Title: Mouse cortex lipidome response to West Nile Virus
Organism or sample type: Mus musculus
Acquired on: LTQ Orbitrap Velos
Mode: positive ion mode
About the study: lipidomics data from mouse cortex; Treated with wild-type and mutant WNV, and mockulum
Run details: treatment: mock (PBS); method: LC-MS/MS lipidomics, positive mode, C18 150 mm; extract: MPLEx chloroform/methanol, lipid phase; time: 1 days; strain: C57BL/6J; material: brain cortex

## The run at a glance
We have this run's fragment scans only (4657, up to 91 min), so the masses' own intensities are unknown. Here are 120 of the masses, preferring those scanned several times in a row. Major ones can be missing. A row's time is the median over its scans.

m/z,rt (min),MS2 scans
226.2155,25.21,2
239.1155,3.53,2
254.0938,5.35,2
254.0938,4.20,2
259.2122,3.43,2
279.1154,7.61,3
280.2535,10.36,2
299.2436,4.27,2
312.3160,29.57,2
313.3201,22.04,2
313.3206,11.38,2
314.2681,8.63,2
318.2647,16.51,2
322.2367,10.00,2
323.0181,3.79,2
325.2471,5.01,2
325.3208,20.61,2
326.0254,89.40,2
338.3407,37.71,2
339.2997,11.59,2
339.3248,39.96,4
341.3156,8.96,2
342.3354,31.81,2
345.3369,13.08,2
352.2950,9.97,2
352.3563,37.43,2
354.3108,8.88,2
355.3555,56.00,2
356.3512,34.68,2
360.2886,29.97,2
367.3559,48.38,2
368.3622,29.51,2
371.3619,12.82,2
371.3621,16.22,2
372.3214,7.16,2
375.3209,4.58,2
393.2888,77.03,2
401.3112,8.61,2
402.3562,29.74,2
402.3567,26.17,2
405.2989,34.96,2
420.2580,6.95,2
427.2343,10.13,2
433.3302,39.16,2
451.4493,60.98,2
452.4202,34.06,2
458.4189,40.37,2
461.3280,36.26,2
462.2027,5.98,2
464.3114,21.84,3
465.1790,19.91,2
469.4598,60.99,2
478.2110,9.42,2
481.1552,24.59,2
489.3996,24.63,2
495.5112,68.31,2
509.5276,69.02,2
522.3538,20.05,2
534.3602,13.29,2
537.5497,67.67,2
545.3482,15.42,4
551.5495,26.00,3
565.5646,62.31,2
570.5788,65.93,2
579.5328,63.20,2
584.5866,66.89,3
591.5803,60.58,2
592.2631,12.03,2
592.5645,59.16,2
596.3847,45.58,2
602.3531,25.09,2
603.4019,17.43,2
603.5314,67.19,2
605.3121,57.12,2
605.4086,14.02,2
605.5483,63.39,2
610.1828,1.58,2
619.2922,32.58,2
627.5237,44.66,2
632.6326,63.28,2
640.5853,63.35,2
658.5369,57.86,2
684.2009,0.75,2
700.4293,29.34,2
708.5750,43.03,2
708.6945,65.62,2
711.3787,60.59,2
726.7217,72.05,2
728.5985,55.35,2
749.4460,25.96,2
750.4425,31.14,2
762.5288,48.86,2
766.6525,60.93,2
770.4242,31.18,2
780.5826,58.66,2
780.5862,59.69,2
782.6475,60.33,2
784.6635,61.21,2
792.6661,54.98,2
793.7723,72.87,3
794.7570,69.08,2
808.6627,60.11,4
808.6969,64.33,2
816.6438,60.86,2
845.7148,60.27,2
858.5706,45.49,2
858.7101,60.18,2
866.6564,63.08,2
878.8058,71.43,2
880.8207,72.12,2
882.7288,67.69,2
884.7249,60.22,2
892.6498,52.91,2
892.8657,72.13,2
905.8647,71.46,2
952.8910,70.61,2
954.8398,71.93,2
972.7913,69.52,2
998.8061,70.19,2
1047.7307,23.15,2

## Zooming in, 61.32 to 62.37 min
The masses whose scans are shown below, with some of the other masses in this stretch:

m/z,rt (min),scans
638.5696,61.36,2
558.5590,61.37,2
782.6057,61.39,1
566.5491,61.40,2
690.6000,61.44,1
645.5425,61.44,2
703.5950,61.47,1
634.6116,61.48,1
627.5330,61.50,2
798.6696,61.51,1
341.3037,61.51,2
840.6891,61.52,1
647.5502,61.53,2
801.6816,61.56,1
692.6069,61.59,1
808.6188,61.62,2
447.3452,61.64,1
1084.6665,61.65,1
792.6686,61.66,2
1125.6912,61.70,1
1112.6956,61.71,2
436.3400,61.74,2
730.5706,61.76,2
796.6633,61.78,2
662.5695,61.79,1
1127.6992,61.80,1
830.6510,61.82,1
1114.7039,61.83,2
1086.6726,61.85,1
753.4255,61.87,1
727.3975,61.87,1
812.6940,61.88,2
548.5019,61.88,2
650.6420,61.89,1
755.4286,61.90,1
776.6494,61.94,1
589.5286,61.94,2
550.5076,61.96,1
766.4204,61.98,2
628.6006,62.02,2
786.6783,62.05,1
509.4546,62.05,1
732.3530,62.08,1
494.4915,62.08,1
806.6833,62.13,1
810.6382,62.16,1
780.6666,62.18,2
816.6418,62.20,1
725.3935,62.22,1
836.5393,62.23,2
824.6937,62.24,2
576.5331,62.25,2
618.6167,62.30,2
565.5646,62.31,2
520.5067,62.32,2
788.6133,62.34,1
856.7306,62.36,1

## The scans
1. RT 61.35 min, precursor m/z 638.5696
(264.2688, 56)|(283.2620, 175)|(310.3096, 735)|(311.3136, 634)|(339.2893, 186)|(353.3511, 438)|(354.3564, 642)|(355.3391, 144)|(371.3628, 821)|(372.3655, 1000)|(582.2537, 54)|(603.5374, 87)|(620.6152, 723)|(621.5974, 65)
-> Tentative composition C39H76NO5+.

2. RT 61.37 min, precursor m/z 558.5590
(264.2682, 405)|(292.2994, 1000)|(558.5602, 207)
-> C38H72NO+; most likely C38H75NO3 as [M+H-2H2O]+. No structure assigned.
Assigned peaks: 264.2682 C18H34N+; 292.2994 C20H38N+; 558.5602 precursor

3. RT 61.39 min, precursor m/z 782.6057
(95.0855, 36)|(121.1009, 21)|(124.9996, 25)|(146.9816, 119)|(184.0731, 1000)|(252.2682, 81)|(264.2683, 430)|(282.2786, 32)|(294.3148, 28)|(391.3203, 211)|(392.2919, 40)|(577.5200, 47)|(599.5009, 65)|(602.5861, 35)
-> Tentative composition C45H85NO7P+.
Assigned peaks: 184.0731 C5H15NO4P+; 252.2682 C17H34N+; 264.2683 C18H34N+; 391.3203 C25H43O3+; 392.2919 C20H43NO4P+; 577.5200 C37H69O4+; 599.5009 C39H67O4+

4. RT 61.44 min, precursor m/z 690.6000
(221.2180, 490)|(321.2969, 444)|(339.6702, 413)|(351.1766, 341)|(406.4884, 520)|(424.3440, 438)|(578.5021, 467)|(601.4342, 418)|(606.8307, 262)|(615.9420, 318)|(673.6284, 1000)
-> Tentative composition C43H80NO5+. This scan alone may not settle the call.

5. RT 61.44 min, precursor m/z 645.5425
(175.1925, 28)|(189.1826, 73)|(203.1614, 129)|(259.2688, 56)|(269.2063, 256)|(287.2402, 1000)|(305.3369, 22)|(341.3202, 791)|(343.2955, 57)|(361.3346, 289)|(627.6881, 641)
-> Tentative composition C41H73O5+. Much of the strong signal is not assigned to this ion.

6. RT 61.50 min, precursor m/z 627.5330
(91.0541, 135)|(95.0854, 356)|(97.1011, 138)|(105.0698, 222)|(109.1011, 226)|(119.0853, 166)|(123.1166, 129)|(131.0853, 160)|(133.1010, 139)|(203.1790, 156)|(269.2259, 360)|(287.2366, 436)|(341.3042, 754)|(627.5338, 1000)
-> C41H71O4+; most likely C41H72O5 as [M+H-H2O]+. No structure assigned.
Assigned peaks: 91.0541 C7H7+; 95.0854 C7H11+; 97.1011 C7H13+; 105.0698 C8H9+; 109.1011 C8H13+; 119.0853 C9H11+; 123.1166 C9H15+; 131.0853 C10H11+; 133.1010 C10H13+; 203.1790 C15H23+; 269.2259 C20H29+; 287.2366 C20H31O+; 341.3042 C21H41O3+; 627.5338 precursor

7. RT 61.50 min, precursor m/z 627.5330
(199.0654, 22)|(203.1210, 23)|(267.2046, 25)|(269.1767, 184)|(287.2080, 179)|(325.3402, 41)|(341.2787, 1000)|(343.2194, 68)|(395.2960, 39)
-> The ion is C41H71O4+. This scan alone may not settle the call. Much of the strong signal is not assigned to this ion.

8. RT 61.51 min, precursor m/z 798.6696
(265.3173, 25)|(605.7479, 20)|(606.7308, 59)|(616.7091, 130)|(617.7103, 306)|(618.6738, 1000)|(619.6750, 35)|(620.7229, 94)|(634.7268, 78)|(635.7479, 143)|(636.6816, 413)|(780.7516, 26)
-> The ion is C47H90NO8+. What was isolated is the M+2 isotope of that ion.

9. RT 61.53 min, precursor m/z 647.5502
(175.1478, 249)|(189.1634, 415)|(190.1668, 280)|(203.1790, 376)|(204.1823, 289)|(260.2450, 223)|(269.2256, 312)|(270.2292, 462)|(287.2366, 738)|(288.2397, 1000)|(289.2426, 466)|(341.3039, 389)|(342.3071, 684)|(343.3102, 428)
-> No formula scored well. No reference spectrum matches.

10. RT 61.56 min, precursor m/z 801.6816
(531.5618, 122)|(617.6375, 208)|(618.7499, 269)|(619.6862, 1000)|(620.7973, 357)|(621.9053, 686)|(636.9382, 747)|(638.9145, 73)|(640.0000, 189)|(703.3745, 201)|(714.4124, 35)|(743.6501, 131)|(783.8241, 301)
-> Tentative composition C46H94N2O6P+.

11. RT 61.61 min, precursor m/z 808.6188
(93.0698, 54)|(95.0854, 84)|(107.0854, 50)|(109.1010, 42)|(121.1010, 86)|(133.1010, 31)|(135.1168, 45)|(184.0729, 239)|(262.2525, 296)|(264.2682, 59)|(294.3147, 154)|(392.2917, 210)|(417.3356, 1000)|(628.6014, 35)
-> The ion is C47H87NO7P+.
Assigned peaks: 93.0698 C7H9+; 95.0854 C7H11+; 107.0854 C8H11+; 109.1010 C8H13+; 121.1010 C9H13+; 135.1168 C10H15+; 184.0729 C5H15NO4P+; 262.2525 C18H32N+; 264.2682 C18H34N+; 294.3147 C20H40N+; 392.2917 C20H43NO4P+; 417.3356 C27H45O3+

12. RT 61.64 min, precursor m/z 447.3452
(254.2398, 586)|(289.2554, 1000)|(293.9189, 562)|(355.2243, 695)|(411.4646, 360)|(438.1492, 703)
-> Tentative composition C28H47O4+. Much of the strong signal is not assigned to this ion.

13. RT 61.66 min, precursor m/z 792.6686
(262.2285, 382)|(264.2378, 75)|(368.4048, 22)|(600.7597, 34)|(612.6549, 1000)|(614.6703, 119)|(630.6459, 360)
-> A weak lead: HexCer 42:2;O2, C48H91NO8, [M+H-H2O]+. This scan alone may not settle the call.
Assigned peaks: 262.2285 C18H30O+•

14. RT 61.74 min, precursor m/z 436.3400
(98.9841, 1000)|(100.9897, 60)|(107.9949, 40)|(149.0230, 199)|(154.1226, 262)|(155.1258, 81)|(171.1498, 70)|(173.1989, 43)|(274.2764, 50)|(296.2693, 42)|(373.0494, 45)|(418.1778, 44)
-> Tentative composition C26H46NO4+. This scan alone may not settle the call.

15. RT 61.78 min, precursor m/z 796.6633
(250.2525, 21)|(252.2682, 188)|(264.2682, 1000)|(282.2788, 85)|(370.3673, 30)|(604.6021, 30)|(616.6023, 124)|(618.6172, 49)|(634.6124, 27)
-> hexosylceramide; HexCer 18:1;O2/23:1; C47H89NO8; [M+H]+.
Assigned peaks: 252.2682 C17H34N+; 264.2682 C18H34N+; 282.2788 C18H36NO+; 616.6023 C41H78NO2+; 618.6172 C41H80NO2+

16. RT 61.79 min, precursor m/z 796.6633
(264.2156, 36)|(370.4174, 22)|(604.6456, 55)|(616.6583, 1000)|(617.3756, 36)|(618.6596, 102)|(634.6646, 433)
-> The ion is C47H90NO8+. This scan alone may not settle the call.

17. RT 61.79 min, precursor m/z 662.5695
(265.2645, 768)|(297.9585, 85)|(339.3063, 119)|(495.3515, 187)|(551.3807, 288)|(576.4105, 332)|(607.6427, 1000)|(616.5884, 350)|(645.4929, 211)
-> Tentative composition C41H76NO5+. This scan alone may not settle the call.

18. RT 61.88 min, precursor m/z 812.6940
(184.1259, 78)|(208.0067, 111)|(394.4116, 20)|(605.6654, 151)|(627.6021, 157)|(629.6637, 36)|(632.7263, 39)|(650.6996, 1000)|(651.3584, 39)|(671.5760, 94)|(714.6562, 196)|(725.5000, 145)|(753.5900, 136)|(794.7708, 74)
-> The ion is C48H94NO8+. This scan alone may not settle the call.

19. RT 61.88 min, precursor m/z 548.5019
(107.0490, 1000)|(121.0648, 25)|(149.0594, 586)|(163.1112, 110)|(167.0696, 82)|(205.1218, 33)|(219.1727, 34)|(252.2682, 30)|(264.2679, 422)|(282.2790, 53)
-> Level 3: Cer 18:1;O2/17:2 | C35H65NO3 | [M+H]+.
Assigned peaks: 107.0490 C7H7O+; 149.0594 C9H9O2+; 163.1112 C11H15O+; 167.0696 C9H11O3+; 264.2679 C18H34N+; 282.2790 C18H36NO+

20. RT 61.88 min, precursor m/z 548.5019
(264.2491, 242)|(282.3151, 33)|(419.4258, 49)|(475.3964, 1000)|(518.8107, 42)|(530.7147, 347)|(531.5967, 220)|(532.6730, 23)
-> Tentative composition C35H66NO3+. This scan alone may not settle the call. Much of the strong signal is not assigned to this ion.

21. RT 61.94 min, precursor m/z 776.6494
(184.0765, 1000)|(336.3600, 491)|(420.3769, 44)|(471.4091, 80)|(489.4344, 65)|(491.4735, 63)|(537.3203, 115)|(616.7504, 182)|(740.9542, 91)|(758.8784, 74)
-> Tentative composition C44H91NO7P+.

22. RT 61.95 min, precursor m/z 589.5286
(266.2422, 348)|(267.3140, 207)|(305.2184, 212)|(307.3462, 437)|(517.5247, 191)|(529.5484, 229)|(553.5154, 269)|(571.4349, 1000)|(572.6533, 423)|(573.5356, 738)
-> Tentative composition C37H69N2O3+. This ion alone may not settle the call.

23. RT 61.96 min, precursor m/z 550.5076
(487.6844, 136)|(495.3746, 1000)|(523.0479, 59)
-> Tentative composition C35H66NO3+. What was isolated is the M+2 isotope of that ion.

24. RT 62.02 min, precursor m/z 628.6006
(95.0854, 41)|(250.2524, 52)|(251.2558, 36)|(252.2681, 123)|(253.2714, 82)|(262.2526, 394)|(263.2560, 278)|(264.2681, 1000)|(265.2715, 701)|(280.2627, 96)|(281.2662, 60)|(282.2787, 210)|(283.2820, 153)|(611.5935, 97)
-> ceramide; Cer 42:3;O2; C42H79NO3; [M+H-H2O]+. Only the total of carbons and double bonds is known.
Assigned peaks: 95.0854 C7H11+; 250.2524 C17H32N+; 252.2681 C17H34N+; 262.2526 C18H32N+; 264.2681 C18H34N+; 280.2627 C18H34NO+; 282.2787 C18H36NO+

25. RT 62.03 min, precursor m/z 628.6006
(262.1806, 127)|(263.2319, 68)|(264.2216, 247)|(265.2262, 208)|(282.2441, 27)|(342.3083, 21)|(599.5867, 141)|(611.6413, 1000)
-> The ion is C42H78NO2+. This scan alone may not settle the call. Much of the strong signal is not assigned to this ion.

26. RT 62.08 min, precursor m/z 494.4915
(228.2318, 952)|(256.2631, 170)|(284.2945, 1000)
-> The ion is C32H64NO2+.
Assigned peaks: 228.2318 C14H30NO+; 256.2631 C16H34NO+; 284.2945 C18H38NO+

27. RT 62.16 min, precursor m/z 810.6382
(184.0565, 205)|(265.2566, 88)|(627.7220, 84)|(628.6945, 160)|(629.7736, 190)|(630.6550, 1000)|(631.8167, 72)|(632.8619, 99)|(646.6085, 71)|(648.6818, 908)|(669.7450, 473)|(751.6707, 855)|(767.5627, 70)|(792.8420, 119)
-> Tentative composition C47H89NO7P+. This scan alone may not settle the call.

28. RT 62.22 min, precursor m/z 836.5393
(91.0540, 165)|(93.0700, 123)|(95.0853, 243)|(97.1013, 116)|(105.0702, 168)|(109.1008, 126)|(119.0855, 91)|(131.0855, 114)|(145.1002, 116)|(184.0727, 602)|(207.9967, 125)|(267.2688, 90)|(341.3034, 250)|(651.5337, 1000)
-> Fragments are those of a phosphatidylserine. Mass fits PS 40:6, C46H78NO10P, as [M+H]+. Sum composition; the individual chains are not resolved.
Assigned peaks: 91.0540 C7H7+; 93.0700 C7H9+; 95.0853 C7H11+; 97.1013 C7H13+; 105.0702 C8H9+; 109.1008 C8H13+; 119.0855 C9H11+; 131.0855 C10H11+; 145.1002 C11H13+; 267.2688 C18H35O+; 341.3034 C21H41O3+

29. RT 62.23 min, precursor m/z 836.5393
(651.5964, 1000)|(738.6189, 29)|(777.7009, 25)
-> A weak lead: PS 40:6, C46H78NO10P, [M+H]+. This scan alone may not settle the call.
Assigned peaks: 651.5964 C44H77NO2+•

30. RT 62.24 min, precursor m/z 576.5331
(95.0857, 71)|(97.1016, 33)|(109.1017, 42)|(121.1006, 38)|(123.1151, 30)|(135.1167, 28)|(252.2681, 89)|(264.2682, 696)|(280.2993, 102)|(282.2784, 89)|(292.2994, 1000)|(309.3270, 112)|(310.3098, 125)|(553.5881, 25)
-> [M+H]+ of Cer 37:3;O2, C37H69NO3 (rule-based lipid annotation).
Assigned peaks: 95.0857 C7H11+; 109.1017 C8H13+; 252.2681 C17H34N+; 264.2682 C18H34N+; 280.2993 C19H38N+; 282.2784 C18H36NO+; 292.2994 C20H38N+; 310.3098 C20H40NO+

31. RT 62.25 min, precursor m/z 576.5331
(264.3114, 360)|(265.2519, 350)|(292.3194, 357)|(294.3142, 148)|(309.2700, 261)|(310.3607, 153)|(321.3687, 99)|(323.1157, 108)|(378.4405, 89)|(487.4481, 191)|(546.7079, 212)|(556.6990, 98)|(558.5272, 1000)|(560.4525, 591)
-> The ion is C37H70NO3+. This scan alone may not settle the call.

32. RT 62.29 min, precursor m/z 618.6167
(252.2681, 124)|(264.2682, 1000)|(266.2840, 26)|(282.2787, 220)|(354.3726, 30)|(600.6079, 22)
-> Cer 18:1;O2/23:0, C41H81NO3, [M+H-H2O]+; ceramide by its class-specific fragments.
Assigned peaks: 252.2681 C17H34N+; 264.2682 C18H34N+; 282.2787 C18H36NO+

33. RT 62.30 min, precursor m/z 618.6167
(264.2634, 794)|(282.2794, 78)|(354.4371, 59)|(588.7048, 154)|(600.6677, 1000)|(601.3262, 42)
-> The ion is C41H80NO2+. This scan alone may not settle the call. Much of the strong signal is not assigned to this ion.

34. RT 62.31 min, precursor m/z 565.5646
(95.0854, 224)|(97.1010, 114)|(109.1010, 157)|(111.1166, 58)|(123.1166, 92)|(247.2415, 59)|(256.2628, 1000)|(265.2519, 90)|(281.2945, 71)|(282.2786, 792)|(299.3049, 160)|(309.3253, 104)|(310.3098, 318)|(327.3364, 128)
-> C36H73N2O2+; most likely C36H72N2O2 as [M+H]+. No structure assigned.
Candidates for C36H72N2O2 [M+H]+, with the chance of each: CCCCCCCCCCCCCCCCCC(=O)NC(C)NC(=O)CCCCCCCCCCCCCCC (in silico) (0.17); N-[1-(hexadecanoylamino)butyl]hexadecanamide, CCCCCCCCCCCCCCCC(=O)NC(CCC)NC(=O)CCCCCCCCCCCCCCC (0.05); other (0.78)
Assigned peaks: 95.0854 C7H11+; 97.1010 C7H13+; 109.1010 C8H13+; 111.1166 C8H15+; 123.1166 C9H15+; 247.2415 C18H31+; 256.2628 C16H34NO+; 265.2519 C18H33O+; 281.2945 C18H37N2+; 282.2786 C18H36NO+; 299.3049 C18H39N2O+; 309.3253 C20H41N2+; 310.3098 C20H40NO+; 327.3364 C20H43N2O+

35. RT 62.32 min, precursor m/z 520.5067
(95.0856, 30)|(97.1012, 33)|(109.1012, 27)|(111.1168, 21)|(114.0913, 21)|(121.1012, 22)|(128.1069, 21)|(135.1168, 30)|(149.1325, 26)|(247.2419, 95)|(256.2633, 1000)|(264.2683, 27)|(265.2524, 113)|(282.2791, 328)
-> Tentatively N-hexadecanoyloctadec-9-enamide, CCCCCCCCC=CCCCCCCCC(=O)NC(=O)CCCCCCCCCCCCCCC or a related isomer (C34H65NO2, [M+H]+).
Assigned peaks: 247.2419 C18H31+; 256.2633 C16H34NO+; 265.2524 C18H33O+; 282.2791 C18H36NO+

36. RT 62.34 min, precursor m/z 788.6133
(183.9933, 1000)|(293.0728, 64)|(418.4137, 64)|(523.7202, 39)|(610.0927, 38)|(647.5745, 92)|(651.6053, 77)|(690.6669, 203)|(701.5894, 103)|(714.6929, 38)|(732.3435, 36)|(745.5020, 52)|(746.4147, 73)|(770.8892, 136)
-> Tentative composition C44H87NO8P+. This scan alone may not settle the call.

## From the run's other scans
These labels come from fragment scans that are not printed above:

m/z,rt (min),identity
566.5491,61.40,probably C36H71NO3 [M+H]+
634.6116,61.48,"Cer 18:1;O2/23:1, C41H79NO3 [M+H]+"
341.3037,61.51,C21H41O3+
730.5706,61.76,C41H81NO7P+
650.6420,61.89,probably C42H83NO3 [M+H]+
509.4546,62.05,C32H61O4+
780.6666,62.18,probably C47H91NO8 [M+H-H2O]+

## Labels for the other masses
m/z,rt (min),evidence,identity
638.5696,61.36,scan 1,tentatively C39H76NO5+
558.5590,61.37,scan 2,probably C38H75NO3 [M+H-2H2O]+
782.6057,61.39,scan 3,tentatively C45H85NO7P+
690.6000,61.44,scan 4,tentatively C43H80NO5+
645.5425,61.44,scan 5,tentatively C41H73O5+ (the spectrum may be mixed)
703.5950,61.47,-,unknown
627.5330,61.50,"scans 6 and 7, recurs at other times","probably C41H72O5 [M+H-H2O]+ (perhaps background, or a peak's tail)"
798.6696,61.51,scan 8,perhaps an isotope peak of C47H90NO8+
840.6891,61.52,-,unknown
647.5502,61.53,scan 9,unknown
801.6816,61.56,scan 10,tentatively C46H94N2O6P+
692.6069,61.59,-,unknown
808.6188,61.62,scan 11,C47H87NO7P+
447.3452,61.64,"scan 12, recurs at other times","tentatively C28H47O4+ (the spectrum may be mixed) (perhaps background, or a peak's tail)"
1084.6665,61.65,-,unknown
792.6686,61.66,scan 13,"tentatively HexCer 42:2;O2, C48H91NO8 [M+H-H2O]+"
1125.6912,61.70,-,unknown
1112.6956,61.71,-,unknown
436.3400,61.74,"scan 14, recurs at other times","tentatively C26H46NO4+ (perhaps background, or a peak's tail)"
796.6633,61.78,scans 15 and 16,"HexCer 18:1;O2/23:1, C47H89NO8 [M+H]+"
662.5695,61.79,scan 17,tentatively C41H76NO5+
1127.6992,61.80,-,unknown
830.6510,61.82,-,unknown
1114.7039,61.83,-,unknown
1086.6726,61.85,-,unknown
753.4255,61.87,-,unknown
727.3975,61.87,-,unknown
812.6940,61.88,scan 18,probably C48H94NO8+
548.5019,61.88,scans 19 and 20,"Cer 18:1;O2/17:2, C35H65NO3 [M+H]+"
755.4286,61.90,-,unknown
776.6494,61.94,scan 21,tentatively C44H91NO7P+
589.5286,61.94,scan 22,tentatively C37H69N2O3+
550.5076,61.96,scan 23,perhaps an isotope peak of C35H66NO3+
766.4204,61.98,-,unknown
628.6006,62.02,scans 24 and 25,"Cer 42:3;O2, C42H79NO3 [M+H-H2O]+"
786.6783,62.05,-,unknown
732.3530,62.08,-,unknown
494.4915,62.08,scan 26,C32H64NO2+
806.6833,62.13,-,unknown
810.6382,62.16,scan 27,tentatively C47H89NO7P+
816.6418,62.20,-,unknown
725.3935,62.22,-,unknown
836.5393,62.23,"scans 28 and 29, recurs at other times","PS 40:6, C46H78NO10P [M+H]+ (perhaps background, or a peak's tail)"
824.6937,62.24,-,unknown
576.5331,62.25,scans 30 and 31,"Cer 37:3;O2, C37H69NO3 [M+H]+"
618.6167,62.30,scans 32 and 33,"Cer 18:1;O2/23:0, C41H81NO3 [M+H-H2O]+"
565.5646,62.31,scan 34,probably C36H72N2O2 [M+H]+
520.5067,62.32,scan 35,"tentatively N-hexadecanoyloctadec-9-enamide or an isomer, C34H65NO2 [M+H]+, usually a lab contaminant"
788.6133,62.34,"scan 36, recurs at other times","tentatively C44H87NO8P+ (perhaps background, or a peak's tail)"
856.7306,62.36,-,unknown